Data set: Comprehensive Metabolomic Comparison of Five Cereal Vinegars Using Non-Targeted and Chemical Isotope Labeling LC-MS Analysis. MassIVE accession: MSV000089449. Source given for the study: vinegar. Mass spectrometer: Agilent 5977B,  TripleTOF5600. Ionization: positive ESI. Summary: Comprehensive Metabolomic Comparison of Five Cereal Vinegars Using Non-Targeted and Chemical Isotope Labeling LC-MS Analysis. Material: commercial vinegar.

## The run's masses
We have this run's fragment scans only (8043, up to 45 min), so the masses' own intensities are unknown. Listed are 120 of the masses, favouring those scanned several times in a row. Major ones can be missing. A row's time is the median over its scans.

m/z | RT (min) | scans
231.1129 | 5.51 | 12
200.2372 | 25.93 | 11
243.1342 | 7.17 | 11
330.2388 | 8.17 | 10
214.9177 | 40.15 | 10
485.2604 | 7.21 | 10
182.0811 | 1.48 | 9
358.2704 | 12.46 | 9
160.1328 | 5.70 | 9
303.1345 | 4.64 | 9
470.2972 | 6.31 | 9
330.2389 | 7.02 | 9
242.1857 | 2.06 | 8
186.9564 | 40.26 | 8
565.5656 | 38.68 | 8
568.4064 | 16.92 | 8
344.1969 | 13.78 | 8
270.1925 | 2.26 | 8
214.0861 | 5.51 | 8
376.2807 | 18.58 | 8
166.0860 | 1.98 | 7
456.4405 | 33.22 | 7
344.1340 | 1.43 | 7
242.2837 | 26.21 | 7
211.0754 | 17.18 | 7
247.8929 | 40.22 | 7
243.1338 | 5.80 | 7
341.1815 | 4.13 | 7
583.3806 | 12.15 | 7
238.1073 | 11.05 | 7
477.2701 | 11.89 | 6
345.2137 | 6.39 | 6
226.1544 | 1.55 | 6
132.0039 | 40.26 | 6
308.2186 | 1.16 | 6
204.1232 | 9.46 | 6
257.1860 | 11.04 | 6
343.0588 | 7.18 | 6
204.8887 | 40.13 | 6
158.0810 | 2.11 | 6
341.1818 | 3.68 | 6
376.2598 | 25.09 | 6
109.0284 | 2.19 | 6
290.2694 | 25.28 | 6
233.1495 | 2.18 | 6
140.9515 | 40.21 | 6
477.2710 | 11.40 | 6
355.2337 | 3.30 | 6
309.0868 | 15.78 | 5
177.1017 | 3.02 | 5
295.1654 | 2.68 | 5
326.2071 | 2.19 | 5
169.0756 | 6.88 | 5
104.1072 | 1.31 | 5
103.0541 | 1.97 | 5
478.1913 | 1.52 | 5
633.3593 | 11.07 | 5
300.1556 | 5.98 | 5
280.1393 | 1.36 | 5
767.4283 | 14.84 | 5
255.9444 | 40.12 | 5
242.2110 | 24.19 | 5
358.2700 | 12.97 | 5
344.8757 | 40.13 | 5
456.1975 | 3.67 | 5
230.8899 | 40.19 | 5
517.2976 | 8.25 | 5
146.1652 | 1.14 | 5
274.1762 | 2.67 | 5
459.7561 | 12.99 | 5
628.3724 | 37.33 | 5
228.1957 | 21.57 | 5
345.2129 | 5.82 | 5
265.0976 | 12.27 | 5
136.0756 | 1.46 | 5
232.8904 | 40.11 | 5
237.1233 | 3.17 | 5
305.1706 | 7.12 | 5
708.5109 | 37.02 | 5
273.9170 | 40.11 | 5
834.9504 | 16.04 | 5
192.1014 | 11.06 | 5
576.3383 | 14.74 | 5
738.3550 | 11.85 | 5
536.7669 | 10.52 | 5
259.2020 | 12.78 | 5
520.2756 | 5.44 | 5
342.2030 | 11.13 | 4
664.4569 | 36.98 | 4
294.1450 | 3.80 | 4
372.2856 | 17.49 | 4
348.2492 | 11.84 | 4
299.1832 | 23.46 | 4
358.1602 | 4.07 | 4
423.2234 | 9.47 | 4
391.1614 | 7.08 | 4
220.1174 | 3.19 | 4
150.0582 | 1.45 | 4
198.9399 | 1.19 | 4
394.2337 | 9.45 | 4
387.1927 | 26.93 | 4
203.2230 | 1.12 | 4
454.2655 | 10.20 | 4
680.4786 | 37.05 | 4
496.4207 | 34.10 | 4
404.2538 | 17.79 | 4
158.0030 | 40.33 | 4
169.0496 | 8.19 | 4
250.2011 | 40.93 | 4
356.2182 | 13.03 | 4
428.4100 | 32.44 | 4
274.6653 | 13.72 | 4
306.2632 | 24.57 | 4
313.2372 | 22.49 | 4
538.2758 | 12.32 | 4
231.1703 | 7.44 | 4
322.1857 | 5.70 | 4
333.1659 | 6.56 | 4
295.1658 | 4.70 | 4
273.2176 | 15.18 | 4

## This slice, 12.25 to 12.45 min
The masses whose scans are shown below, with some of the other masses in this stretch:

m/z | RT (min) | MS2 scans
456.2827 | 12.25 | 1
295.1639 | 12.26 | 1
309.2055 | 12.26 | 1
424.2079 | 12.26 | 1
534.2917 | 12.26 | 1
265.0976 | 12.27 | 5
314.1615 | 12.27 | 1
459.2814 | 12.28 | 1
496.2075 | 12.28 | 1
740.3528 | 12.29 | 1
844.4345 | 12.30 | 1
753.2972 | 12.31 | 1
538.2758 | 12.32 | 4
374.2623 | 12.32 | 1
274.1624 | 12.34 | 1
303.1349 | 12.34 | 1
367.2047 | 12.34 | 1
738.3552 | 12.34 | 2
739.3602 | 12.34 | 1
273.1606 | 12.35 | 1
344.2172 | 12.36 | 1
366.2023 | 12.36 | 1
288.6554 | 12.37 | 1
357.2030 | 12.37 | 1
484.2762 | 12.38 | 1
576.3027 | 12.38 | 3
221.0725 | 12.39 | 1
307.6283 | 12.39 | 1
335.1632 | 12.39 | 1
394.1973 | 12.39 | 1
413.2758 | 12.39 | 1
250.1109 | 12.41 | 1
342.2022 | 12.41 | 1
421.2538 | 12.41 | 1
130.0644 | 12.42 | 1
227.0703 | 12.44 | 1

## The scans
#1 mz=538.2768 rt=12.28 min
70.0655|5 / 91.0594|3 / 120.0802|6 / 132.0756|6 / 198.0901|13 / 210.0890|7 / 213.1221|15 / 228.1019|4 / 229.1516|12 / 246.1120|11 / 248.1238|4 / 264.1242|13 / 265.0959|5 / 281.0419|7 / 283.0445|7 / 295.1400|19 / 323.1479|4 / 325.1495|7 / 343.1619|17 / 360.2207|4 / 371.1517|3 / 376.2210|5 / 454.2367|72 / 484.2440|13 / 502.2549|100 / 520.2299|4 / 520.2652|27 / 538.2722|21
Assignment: Small ions: 120.0802 C8H10N+, 70.0655 C4H8N+. Formula: undetermined. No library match.

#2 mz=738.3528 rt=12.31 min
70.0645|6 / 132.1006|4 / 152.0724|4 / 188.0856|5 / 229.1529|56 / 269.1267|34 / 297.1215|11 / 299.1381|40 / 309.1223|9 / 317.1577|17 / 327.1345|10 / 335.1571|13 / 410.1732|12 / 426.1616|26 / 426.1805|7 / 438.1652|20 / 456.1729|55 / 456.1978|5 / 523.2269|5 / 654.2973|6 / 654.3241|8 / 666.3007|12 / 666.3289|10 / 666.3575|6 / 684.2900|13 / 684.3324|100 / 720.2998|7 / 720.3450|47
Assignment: Best formula C41H50F3N3O4S as [M+H]+; not identified further.
Peak assignments:
- m/z 70.0645 C4H8N+
- m/z 152.0724 C5H11FNO3+
- m/z 188.0856 C7H14N3OS+
- m/z 229.1529 C9H20F3N2O+
- m/z 269.1267 C14H16F3N2+
- m/z 666.3007 C37H43F3N3O3S+ loss of C4H8O
- m/z 666.3289 C41H43F3N3O2+
- m/z 684.3324 C39H49F3NO4S+ loss of C2H2N2
- m/z 720.3450 C41H49F3N3O3S+ loss of H2O

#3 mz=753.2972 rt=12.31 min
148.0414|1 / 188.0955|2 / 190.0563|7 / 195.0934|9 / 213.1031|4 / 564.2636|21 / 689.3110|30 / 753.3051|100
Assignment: Ranked ion formulas (unconfirmed): C38H49N4O8S2+, score 0.21. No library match.

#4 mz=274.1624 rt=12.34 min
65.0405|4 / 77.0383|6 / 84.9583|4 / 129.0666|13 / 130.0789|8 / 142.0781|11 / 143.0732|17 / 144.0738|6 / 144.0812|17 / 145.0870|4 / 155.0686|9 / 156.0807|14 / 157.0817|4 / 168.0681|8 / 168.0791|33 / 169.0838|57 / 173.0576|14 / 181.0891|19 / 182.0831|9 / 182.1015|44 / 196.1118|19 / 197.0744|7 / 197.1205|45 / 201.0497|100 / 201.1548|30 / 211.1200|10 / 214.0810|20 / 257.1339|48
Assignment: Best ion formula, uncertain: C16H21N2O2+. What was isolated is the M+1 isotope of that ion.

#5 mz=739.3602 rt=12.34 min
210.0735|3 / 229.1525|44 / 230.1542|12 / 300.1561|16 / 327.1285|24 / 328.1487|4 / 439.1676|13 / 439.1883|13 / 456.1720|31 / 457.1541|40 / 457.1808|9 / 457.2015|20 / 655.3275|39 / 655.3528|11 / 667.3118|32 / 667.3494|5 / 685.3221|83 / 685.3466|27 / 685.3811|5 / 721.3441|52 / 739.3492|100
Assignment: Formula: undetermined. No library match.

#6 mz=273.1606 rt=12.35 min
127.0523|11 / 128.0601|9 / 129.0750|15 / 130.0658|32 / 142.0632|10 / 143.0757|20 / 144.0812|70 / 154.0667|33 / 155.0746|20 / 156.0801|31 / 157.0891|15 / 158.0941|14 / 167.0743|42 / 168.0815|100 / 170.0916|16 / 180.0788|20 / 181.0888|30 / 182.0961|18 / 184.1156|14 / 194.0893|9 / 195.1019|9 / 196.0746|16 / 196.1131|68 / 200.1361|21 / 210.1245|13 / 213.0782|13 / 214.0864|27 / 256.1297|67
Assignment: Small ions: 144.0812 C10H10N+, 130.0658 C9H8N+. Possible markers: 130.0658 (indole methylene). Ranked ion formulas (unconfirmed): C16H21N2O2+, score 0.13. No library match.

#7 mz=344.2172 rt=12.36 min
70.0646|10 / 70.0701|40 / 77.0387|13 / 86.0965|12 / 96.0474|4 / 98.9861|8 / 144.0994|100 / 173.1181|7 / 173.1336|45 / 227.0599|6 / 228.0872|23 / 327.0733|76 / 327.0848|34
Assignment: Best ion formula, uncertain: C16H30N3O5+. Another ion of the same compound would help confirm this. Some main peaks are unassigned, so the spectrum may be mixed.

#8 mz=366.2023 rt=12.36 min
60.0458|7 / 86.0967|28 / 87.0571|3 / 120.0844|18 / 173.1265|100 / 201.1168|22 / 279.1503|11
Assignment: Composition C18H28N3O5+; not identified further. A better scan would help confirm this. Some main peaks are unassigned, so the spectrum may be mixed.

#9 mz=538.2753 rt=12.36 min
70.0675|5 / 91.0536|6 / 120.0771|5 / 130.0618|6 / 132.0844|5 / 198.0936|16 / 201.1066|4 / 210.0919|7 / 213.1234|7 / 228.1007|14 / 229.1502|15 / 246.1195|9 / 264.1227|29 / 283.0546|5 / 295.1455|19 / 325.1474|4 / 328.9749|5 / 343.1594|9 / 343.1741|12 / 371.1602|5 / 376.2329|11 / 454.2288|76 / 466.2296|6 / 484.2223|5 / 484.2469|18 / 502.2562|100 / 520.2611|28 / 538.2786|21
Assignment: Losses from the precursor: 2 H2O to 502.2562, 3 H2O to 484.2469. Small ions: 91.0536 C7H7+. Formula: undetermined. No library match.

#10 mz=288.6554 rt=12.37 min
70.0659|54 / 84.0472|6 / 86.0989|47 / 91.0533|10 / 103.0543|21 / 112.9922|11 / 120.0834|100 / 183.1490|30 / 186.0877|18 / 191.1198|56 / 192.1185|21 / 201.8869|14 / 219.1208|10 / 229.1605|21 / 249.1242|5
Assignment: Small ions: 70.0659 C4H8N+. Possible markers: 70.0659 (proline immonium). Formula: undetermined. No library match.

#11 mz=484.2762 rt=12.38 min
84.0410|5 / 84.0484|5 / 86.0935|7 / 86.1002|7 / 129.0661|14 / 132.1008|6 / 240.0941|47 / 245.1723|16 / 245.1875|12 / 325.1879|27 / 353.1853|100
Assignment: Likely formula C22H37N5O7 ([M+H]+, ion C22H38N5O7+). Class: Polypeptides.
Peak assignments:
- m/z 129.0661 C5H9N2O2+
- m/z 240.0941 C5H14N5O6+
- m/z 245.1875 C12H25N2O3+
- m/z 325.1879 C15H25N4O4+ loss of C7H13NO3

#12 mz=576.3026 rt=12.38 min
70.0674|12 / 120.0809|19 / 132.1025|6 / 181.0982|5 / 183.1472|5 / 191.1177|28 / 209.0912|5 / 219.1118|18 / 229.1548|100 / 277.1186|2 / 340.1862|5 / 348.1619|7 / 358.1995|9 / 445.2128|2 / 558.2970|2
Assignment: Likely formula C28H41N5O8 ([M+H]+, ion C28H42N5O8+). Class: Polypeptides.
Peak assignments:
- m/z 120.0809 C8H10N+
- m/z 132.1025 C6H14NO2+
- m/z 181.0982 C9H13N2O2+
- m/z 191.1177 C11H15N2O+
- m/z 219.1118 C10H13N5O+•
- m/z 229.1548 C11H21N2O3+
- m/z 340.1862 C16H26N3O5+

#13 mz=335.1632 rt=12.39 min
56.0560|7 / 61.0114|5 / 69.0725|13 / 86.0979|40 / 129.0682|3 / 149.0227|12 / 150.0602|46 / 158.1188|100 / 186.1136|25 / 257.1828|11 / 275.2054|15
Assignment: Best ion formula, uncertain: C14H27N2O5S+.
Peak assignments:
- m/z 61.0114 C2H5S+
- m/z 149.0227 C8H5O3+
- m/z 158.1188 C8H16NO2+ loss of C6H11NO3S
- m/z 186.1136 C9H16NO3+ loss of C5H11NO2S

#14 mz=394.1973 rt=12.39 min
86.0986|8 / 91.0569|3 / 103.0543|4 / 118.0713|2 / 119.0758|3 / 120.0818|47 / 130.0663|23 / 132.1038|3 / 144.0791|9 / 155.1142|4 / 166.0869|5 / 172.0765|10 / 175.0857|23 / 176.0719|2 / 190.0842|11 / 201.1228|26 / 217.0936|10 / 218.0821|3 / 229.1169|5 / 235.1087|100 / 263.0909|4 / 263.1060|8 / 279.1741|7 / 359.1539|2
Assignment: Likely formula C19H27N3O6 ([M+H]+, ion C19H28N3O6+). Class: Polypeptides.
Peak assignments:
- m/z 120.0818 C8H10N+
- m/z 130.0663 C9H8N+
- m/z 166.0869 C9H12NO2+
- m/z 172.0765 C11H10NO+
- m/z 201.1228 C9H17N2O3+ loss of C10H11NO3
- m/z 235.1087 C12H15N2O3+ loss of C7H13NO3

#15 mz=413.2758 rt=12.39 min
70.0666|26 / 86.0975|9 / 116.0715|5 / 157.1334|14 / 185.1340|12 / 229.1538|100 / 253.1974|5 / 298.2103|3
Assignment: Composition C20H37N4O5+; not identified further. A better scan would help confirm this.

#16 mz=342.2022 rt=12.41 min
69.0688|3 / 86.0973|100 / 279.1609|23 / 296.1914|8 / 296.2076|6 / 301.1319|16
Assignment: Best ion formula, uncertain: C16H28N3O5+.
Peak assignments:
- m/z 86.0973 C5H12N+

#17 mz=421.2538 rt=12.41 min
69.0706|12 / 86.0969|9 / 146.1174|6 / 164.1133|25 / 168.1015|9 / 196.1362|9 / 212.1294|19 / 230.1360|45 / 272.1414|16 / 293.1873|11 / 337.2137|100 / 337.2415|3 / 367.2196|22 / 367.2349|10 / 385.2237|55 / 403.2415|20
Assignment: Small ions: 86.0969 C5H12N+, 69.0706 C5H9+. Formula: undetermined. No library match.

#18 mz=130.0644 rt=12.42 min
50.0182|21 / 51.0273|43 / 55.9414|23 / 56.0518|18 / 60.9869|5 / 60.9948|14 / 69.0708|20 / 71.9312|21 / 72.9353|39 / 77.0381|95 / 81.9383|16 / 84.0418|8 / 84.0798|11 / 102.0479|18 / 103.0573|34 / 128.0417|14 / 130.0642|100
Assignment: Best ion formula, uncertain: C9H8N+. This spectrum alone may not be enough to confirm it. Some main peaks are unassigned, so the spectrum may be mixed.

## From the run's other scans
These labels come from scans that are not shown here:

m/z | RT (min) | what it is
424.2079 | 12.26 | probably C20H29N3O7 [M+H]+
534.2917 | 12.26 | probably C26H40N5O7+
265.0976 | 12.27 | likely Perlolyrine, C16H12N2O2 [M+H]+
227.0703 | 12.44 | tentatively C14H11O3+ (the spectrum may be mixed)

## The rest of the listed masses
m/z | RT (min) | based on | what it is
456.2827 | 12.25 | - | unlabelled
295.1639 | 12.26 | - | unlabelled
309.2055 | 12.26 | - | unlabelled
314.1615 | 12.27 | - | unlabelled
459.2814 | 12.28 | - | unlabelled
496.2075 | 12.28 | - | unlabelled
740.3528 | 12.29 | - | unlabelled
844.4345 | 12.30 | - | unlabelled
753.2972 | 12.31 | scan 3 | unlabelled
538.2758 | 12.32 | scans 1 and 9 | unlabelled
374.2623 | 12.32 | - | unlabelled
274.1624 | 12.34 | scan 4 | perhaps an isotope peak of C16H21N2O2+
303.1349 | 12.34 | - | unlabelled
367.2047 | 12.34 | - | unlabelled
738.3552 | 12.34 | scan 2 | probably C41H50F3N3O4S [M+H]+
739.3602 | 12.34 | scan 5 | unlabelled
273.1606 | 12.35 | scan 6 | unlabelled
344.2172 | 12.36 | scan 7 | tentatively C16H30N3O5+ (the spectrum may be mixed)
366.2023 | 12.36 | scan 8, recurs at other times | probably C18H28N3O5+ (the spectrum may be mixed) (perhaps background, or a peak's tail)
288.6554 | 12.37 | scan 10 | unlabelled
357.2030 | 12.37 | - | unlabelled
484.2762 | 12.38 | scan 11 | probably C22H37N5O7 [M+H]+
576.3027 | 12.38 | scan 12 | probably C28H41N5O8 [M+H]+
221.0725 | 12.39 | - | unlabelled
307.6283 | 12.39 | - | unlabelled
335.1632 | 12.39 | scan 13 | tentatively C14H27N2O5S+
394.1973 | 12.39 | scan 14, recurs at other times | probably C19H27N3O6 [M+H]+ (perhaps background, or a peak's tail)
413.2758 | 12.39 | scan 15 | probably C20H37N4O5+
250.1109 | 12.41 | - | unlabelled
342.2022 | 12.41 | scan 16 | tentatively C16H28N3O5+
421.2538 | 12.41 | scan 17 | unlabelled
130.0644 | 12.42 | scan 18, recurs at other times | tentatively C9H8N+ (the spectrum may be mixed) (perhaps background, or a peak's tail)